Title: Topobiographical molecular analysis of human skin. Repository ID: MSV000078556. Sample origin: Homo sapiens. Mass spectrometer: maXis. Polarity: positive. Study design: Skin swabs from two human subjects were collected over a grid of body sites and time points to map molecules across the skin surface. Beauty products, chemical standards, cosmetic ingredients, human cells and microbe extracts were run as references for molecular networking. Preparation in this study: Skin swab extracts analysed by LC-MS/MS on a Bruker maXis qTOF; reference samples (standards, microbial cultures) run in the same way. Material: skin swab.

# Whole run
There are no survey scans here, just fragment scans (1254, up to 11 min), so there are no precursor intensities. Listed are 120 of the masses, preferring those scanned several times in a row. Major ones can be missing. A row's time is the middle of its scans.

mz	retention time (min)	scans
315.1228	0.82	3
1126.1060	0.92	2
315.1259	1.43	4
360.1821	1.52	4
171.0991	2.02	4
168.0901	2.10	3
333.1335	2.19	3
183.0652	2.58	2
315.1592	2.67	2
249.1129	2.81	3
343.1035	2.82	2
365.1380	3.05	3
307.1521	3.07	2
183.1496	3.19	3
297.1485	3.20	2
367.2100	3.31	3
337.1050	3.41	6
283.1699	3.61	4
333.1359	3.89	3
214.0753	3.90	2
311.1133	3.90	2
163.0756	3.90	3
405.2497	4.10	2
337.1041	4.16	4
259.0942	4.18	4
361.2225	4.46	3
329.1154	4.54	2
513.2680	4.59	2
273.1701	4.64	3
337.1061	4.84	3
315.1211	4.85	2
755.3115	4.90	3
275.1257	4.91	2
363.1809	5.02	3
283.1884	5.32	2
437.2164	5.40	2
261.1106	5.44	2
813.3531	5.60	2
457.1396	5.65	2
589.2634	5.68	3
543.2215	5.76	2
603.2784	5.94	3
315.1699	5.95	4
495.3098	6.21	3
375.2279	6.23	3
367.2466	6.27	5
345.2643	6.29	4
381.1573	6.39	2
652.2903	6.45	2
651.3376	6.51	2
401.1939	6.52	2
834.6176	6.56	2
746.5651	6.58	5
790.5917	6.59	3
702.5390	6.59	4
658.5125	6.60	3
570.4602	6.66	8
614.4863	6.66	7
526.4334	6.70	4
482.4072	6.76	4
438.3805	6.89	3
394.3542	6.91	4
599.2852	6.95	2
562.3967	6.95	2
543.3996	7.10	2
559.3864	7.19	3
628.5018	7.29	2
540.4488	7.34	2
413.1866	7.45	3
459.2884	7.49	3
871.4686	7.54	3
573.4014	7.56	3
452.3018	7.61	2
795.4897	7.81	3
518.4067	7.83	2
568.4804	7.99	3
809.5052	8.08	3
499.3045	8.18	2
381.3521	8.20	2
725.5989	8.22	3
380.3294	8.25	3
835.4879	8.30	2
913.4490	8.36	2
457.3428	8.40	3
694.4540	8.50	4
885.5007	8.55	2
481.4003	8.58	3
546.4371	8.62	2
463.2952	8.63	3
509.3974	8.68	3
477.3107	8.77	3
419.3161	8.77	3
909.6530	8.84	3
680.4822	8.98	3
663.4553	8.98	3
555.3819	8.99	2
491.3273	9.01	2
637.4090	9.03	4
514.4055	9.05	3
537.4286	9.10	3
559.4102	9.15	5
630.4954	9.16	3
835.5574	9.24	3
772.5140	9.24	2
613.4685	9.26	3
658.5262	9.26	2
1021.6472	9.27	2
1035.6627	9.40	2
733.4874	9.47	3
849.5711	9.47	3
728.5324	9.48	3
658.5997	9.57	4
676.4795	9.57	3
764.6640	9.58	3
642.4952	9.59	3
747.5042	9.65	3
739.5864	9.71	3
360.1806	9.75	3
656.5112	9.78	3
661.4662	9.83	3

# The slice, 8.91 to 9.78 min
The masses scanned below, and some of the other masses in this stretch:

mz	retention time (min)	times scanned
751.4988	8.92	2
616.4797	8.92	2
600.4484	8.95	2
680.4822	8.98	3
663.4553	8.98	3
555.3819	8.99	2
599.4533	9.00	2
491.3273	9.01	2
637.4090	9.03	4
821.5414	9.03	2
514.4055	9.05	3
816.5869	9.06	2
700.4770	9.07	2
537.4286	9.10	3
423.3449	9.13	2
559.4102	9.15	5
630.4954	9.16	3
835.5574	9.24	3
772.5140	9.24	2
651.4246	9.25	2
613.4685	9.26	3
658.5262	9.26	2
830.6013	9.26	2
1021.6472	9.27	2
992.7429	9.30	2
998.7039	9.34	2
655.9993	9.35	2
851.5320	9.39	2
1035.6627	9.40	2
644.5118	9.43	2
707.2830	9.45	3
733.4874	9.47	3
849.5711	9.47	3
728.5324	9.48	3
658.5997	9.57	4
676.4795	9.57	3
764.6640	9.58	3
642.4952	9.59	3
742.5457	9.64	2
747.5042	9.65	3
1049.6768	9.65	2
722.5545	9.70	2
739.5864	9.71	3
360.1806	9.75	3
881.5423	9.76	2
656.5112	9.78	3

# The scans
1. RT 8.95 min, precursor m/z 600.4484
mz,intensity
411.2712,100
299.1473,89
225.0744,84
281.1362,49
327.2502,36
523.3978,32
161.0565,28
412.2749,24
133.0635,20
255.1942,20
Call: Ion formula probably C34H63O8+. What was isolated is the M+1 isotope of that ion. Estimated probability 0.57.

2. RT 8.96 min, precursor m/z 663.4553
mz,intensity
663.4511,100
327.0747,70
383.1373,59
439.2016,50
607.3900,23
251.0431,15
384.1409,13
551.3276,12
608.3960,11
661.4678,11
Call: [M+H]+ of C42H63O4P; a weak lead is Tris(2,4-di-tert-butylphenyl)phosphate, CC(C)(C)c1ccc(OP(=O)(Oc2ccc(C(C)(C)C)cc2C(C)(C)C)Oc2ccc(C(C)(C)C)cc2C(C)(C)C)c(C(C)(C)C)c1 or something close to it. Estimated probability 0.54.
Peak formulas, by exact mass:
663.4511 C42H64O4P+ precursor
607.3900 C38H56O4P+
551.3276 C34H48O4P+
439.2016 C26H32O4P+
383.1373 C22H24O4P+
251.0431 C12H12O4P+
Possible structures for C42H63O4P [M+H]+ (probability):
Tris(2,4-di-tert-butylphenyl)phosphate, CC(C)(C)c1ccc(OP(=O)(Oc2ccc(C(C)(C)C)cc2C(C)(C)C)Oc2ccc(C(C)(C)C)cc2C(C)(C)C)c(C(C)(C)C)c1: 32%
something else: 68%

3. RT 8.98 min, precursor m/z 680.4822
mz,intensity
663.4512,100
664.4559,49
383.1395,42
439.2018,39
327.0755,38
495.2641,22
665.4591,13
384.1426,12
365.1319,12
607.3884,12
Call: Elutes with scan 2, and together they fit one molecule, C42H63O4P, as [M+H]+ there and [M+NH4]+ here. Likely Tris(2,4-di-tert-butylphenyl)phosphate, CC(C)(C)c1ccc(OP(=O)(Oc2ccc(C(C)(C)C)cc2C(C)(C)C)Oc2ccc(C(C)(C)C)cc2C(C)(C)C)c(C(C)(C)C)c1 (C42H63O4P, [M+NH4]+). Estimated probability 0.82.
Peak formulas, by exact mass:
663.4512 C42H64O4P+
607.3884 C38H56O4P+
495.2641 C30H40O4P+
439.2018 C26H32O4P+
383.1395 C22H24O4P+
Possible structures for C42H63O4P [M+NH4]+ (probability):
Tris(2,4-di-tert-butylphenyl)phosphate, CC(C)(C)c1ccc(OP(=O)(Oc2ccc(C(C)(C)C)cc2C(C)(C)C)Oc2ccc(C(C)(C)C)cc2C(C)(C)C)c(C(C)(C)C)c1: 82%
something else: 18%

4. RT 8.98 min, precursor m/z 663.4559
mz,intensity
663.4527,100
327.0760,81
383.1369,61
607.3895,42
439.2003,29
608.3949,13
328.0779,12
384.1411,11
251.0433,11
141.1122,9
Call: Comes out with scan 3, and the two masses fit one molecule, C42H63O4P, as [M+NH4]+ there and [M+H]+ here. Likely Tris(2,4-di-tert-butylphenyl)phosphate, CC(C)(C)c1ccc(OP(=O)(Oc2ccc(C(C)(C)C)cc2C(C)(C)C)Oc2ccc(C(C)(C)C)cc2C(C)(C)C)c(C(C)(C)C)c1 (C42H63O4P, [M+H]+). Estimated probability 0.72. Likely class: Organic phosphoric acids and derivatives.
Peak formulas, by exact mass:
663.4527 C42H64O4P+ precursor
607.3895 C38H56O4P+
439.2003 C26H32O4P+
383.1369 C22H24O4P+
251.0433 C12H12O4P+
Possible structures for C42H63O4P [M+H]+ (probability):
Tris(2,4-di-tert-butylphenyl)phosphate, CC(C)(C)c1ccc(OP(=O)(Oc2ccc(C(C)(C)C)cc2C(C)(C)C)Oc2ccc(C(C)(C)C)cc2C(C)(C)C)c(C(C)(C)C)c1: 72%
something else: 28%

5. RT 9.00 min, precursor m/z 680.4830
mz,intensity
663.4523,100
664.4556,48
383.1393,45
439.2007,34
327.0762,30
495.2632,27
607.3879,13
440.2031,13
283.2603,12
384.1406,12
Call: Appears at about the same time as scan 2, and together they fit one molecule, C42H63O4P, as [M+H]+ there and [M+NH4]+ here. Likely Tris(2,4-di-tert-butylphenyl)phosphate, CC(C)(C)c1ccc(OP(=O)(Oc2ccc(C(C)(C)C)cc2C(C)(C)C)Oc2ccc(C(C)(C)C)cc2C(C)(C)C)c(C(C)(C)C)c1 (C42H63O4P, [M+NH4]+). Estimated probability 0.83.
Peak formulas, by exact mass:
663.4523 C42H64O4P+
607.3879 C38H56O4P+
495.2632 C30H40O4P+
439.2007 C26H32O4P+
383.1393 C22H24O4P+
Possible structures for C42H63O4P [M+NH4]+ (probability):
Tris(2,4-di-tert-butylphenyl)phosphate, CC(C)(C)c1ccc(OP(=O)(Oc2ccc(C(C)(C)C)cc2C(C)(C)C)Oc2ccc(C(C)(C)C)cc2C(C)(C)C)c(C(C)(C)C)c1: 83%
something else: 17%

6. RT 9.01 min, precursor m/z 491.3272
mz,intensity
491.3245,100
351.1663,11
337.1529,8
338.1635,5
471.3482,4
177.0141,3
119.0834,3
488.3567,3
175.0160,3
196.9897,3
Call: Likely formula C27H49O4P ([M+Na]+, ion C27H49NaO4P+). This ion alone may not settle the call. Estimated probability 0.73.
Peak formulas, by exact mass:
351.1663 C17H29NaO4P+
337.1529 C16H27NaO4P+

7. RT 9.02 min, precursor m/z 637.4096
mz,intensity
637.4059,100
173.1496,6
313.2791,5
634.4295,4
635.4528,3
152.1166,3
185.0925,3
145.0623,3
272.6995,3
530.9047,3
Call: Ion formula probably C34H62KO8+. This ion alone may not settle the call.

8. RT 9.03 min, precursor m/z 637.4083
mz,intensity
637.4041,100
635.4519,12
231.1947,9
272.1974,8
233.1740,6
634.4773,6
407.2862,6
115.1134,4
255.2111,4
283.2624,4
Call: Ion formula probably C34H62KO8+. This ion alone may not settle the call.

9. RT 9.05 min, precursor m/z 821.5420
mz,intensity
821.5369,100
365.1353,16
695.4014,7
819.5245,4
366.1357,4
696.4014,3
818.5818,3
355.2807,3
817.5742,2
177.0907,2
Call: Ion formula probably C44H78NaO12+. This ion alone may not settle the call. Estimated probability 0.56.
Peak formulas, by exact mass:
821.5369 C44H78NaO12+ precursor
695.4014 C35H60NaO12+
177.0907 C11H13O2+

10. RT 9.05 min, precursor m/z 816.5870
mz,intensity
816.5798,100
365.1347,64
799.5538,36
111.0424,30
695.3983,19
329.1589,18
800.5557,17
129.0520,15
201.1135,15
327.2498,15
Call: Ion formula probably C44H82NO12+. A better scan would help confirm this. Estimated probability 0.70.
Peak formulas, by exact mass:
816.5798 C44H82NO12+ precursor
799.5538 C44H79O12+
329.1589 C16H25O7+
327.2498 C19H35O4+
129.0520 C6H9O3+
111.0424 C6H7O2+

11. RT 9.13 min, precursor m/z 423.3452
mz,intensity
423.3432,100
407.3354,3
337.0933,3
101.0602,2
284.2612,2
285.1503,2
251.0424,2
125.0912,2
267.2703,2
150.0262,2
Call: Ion formula C24H48NaO4+; adduct and structure open. This ion alone may not settle the call.

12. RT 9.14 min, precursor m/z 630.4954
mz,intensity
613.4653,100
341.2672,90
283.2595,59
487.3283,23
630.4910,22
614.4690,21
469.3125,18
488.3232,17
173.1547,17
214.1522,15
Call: Likely formula C35H64O8 ([M+NH4]+, ion C35H68NO8+). Estimated probability 0.90.
Peak formulas, by exact mass:
613.4653 C35H65O8+
488.3232 C25H46NO8+
487.3283 C26H47O8+
341.2672 C20H37O4+
283.2595 C18H35O2+
173.1547 C10H21O2+

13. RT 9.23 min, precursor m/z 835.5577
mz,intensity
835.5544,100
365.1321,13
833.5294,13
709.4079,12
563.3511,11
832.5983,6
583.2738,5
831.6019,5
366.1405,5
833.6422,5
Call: Ion formula probably C45H80NaO12+. This ion alone may not settle the call. Estimated probability 0.57.
Peak formulas, by exact mass:
835.5544 C45H80NaO12+ precursor
709.4079 C36H62NaO12+
583.2738 C27H44NaO12+

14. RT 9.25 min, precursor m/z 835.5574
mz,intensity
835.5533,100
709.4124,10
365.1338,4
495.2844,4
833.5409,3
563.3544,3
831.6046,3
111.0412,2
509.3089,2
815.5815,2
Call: Ion formula probably C45H80NaO12+. This ion alone may not settle the call. Estimated probability 0.69.
Peak formulas, by exact mass:
835.5533 C45H80NaO12+ precursor
709.4124 C36H62NaO12+
495.2844 C25H44NaO8+
111.0412 C4H8NaO2+

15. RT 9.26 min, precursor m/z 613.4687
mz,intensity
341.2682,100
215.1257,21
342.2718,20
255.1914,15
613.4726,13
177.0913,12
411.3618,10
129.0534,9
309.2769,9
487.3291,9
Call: Ion formula probably C35H65O8+. This ion alone may not settle the call. Estimated probability 0.71.
Peak formulas, by exact mass:
487.3291 C26H47O8+
341.2682 C20H37O4+
309.2769 C20H37O2+
255.1914 C15H27O3+
215.1257 C11H19O4+
177.0913 C11H13O2+
129.0534 C6H9O3+

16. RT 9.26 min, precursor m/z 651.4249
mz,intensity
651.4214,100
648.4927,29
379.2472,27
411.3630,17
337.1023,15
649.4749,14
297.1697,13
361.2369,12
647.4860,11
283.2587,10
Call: Ion formula probably C35H64KO8+. This ion alone may not settle the call.

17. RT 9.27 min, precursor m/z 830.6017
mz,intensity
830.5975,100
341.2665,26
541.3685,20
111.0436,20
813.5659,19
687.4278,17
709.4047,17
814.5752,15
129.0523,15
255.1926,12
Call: Likely formula C45H80O12 ([M+NH4]+, ion C45H84NO12+). A better scan would help confirm this. Estimated probability 0.76.
Peak formulas, by exact mass:
830.5975 C45H84NO12+ precursor
813.5659 C45H81O12+
687.4278 C36H63O12+
541.3685 C30H53O8+
341.2665 C20H37O4+
255.1926 C15H27O3+
129.0523 C6H9O3+
111.0436 C6H7O2+

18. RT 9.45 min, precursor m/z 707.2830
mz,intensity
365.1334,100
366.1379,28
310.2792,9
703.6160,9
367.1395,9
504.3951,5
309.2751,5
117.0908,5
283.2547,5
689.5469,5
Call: [2M+Na]+ of C20H22O5; best candidate, uncertain: Di(propylene glycol) dibenzoate, CC(COCC(C)OC(=O)c1ccccc1)OC(=O)c1ccccc1. This ion alone may not settle the call. Estimated probability 0.50.
Peak formulas, by exact mass:
117.0908 C6H13O2+

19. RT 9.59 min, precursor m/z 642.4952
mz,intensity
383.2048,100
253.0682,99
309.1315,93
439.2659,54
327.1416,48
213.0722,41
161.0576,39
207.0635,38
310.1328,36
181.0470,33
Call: Likely formula C36H64O8 ([M+NH4]+, ion C36H68NO8+). Estimated probability 0.76.
Peak formulas, by exact mass:
327.1416 C16H23O7+
309.1315 C16H21O6+
253.0682 C12H13O6+
213.0722 C10H13O5+
207.0635 C11H11O4+
181.0470 C9H9O4+
161.0576 C10H9O2+

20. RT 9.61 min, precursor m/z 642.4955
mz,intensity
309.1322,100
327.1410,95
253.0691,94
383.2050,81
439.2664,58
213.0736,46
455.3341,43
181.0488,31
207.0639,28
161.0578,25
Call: Likely formula C36H64O8 ([M+NH4]+, ion C36H68NO8+). Estimated probability 0.76.
Peak formulas, by exact mass:
455.3341 C26H47O6+
327.1410 C16H23O7+
309.1322 C16H21O6+
253.0691 C12H13O6+
213.0736 C10H13O5+
207.0639 C11H11O4+
181.0488 C9H9O4+
161.0578 C10H9O2+

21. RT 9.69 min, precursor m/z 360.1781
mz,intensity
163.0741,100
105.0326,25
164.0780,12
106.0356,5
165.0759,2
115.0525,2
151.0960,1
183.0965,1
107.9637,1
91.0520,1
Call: Likely Di(propylene glycol) dibenzoate, CC(COCC(C)OC(=O)c1ccccc1)OC(=O)c1ccccc1 or a close isomer (C20H22O5, [M+NH4]+). Estimated probability 0.83. Likely class: Benzene and substituted derivatives.
Peak formulas, by exact mass:
163.0741 C10H11O2+
105.0326 C7H5O+
Possible structures for C20H22O5 [M+NH4]+ (probability):
Di(propylene glycol) dibenzoate, CC(COCC(C)OC(=O)c1ccccc1)OC(=O)c1ccccc1: 34%
2-(2-benzoyloxypropoxy)propyl benzoate, CC(COC(=O)c1ccccc1)OCC(C)OC(=O)c1ccccc1: 14%
2-(1-benzoyloxypropan-2-yloxy)propyl benzoate, CC(COC(=O)c1ccccc1)OC(C)COC(=O)c1ccccc1: 6%
3-(3-benzoyloxypropoxy)propyl benzoate, O=C(OCCCOCCCOC(=O)c1ccccc1)c1ccccc1: 4%
something else: 42%

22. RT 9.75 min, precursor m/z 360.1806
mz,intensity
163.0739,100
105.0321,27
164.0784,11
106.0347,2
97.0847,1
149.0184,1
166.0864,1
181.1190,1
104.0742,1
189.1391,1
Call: Likely Di(propylene glycol) dibenzoate, CC(COCC(C)OC(=O)c1ccccc1)OC(=O)c1ccccc1 or a close isomer (C20H22O5, [M+NH4]+). Estimated probability 0.83. Likely class: Benzene and substituted derivatives.
Peak formulas, by exact mass:
163.0739 C10H11O2+
105.0321 C7H5O+
Possible structures for C20H22O5 [M+NH4]+ (probability):
Di(propylene glycol) dibenzoate, CC(COCC(C)OC(=O)c1ccccc1)OC(=O)c1ccccc1: 34%
2-(2-benzoyloxypropoxy)propyl benzoate, CC(COC(=O)c1ccccc1)OCC(C)OC(=O)c1ccccc1: 14%
2-(1-benzoyloxypropan-2-yloxy)propyl benzoate, CC(COC(=O)c1ccccc1)OC(C)COC(=O)c1ccccc1: 6%
3-(3-benzoyloxypropoxy)propyl benzoate, O=C(OCCCOCCCOC(=O)c1ccccc1)c1ccccc1: 4%
something else: 42%

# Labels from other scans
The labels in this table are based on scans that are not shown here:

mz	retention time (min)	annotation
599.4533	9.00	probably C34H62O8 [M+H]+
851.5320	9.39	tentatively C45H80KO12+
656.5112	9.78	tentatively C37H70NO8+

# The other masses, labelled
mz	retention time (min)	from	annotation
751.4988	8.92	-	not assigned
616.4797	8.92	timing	probably [M+NH4]+ of the molecule that gives 599.4533 (C34H62O8)
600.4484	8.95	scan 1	perhaps an isotope peak of C34H63O8+
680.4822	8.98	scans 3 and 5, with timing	probably [M+NH4]+ of the molecule that gives 663.4553 (likely Tris(2,4-di-tert-butylphenyl)phosphate), usually a lab contaminant
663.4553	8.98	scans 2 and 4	likely Tris(2,4-di-tert-butylphenyl)phosphate, C42H63O4P [M+H]+, usually a lab contaminant
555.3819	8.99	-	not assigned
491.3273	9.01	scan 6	probably C27H49O4P [M+Na]+
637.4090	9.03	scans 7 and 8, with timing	probably [M+K]+ of the molecule that gives 599.4533 (C34H62O8)
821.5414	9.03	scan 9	tentatively C44H78NaO12+
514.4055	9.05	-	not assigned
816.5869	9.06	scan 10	tentatively C44H82NO12+
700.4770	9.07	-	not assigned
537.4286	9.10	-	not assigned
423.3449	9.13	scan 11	probably C24H48NaO4+
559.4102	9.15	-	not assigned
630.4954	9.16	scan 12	probably C35H64O8 [M+NH4]+
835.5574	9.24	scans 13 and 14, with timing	probably [M+Na]+ of the molecule that gives 830.6013 (C45H80O12)
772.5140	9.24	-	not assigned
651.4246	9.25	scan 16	tentatively C35H64KO8+
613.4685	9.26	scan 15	tentatively C35H65O8+
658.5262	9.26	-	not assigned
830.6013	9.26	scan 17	probably C45H80O12 [M+NH4]+
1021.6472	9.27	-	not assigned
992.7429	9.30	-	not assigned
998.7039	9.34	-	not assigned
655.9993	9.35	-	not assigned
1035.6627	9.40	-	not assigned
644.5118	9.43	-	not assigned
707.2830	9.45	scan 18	tentatively Di(propylene glycol) dibenzoate, C20H22O5 [2M+Na]+, usually a lab contaminant
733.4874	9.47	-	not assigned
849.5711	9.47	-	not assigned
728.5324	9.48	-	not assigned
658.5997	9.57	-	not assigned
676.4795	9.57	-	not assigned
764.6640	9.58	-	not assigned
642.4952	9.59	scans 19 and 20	probably C36H64O8 [M+NH4]+
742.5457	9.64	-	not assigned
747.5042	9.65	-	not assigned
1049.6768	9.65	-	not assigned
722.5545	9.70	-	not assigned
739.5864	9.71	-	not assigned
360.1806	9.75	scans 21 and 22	likely Di(propylene glycol) dibenzoate or an isomer, C20H22O5 [M+NH4]+, usually a lab contaminant
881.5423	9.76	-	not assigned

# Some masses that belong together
- At 8.98 min, 2 masses probably come from one molecule, likely Tris(2,4-di-tert-butylphenyl)phosphate (C42H63O4P), usually a lab contaminant: 663.4553 [M+H]+ and 680.4822 [M+NH4]+.
- At 9.00 min, 3 masses probably come from one molecule, C34H62O8: 599.4533 [M+H]+, 616.4797 [M+NH4]+ and 637.4090 [M+K]+.
- At 9.26 min, 2 masses probably come from one molecule, C45H80O12: 830.6013 [M+NH4]+ and 835.5574 [M+Na]+.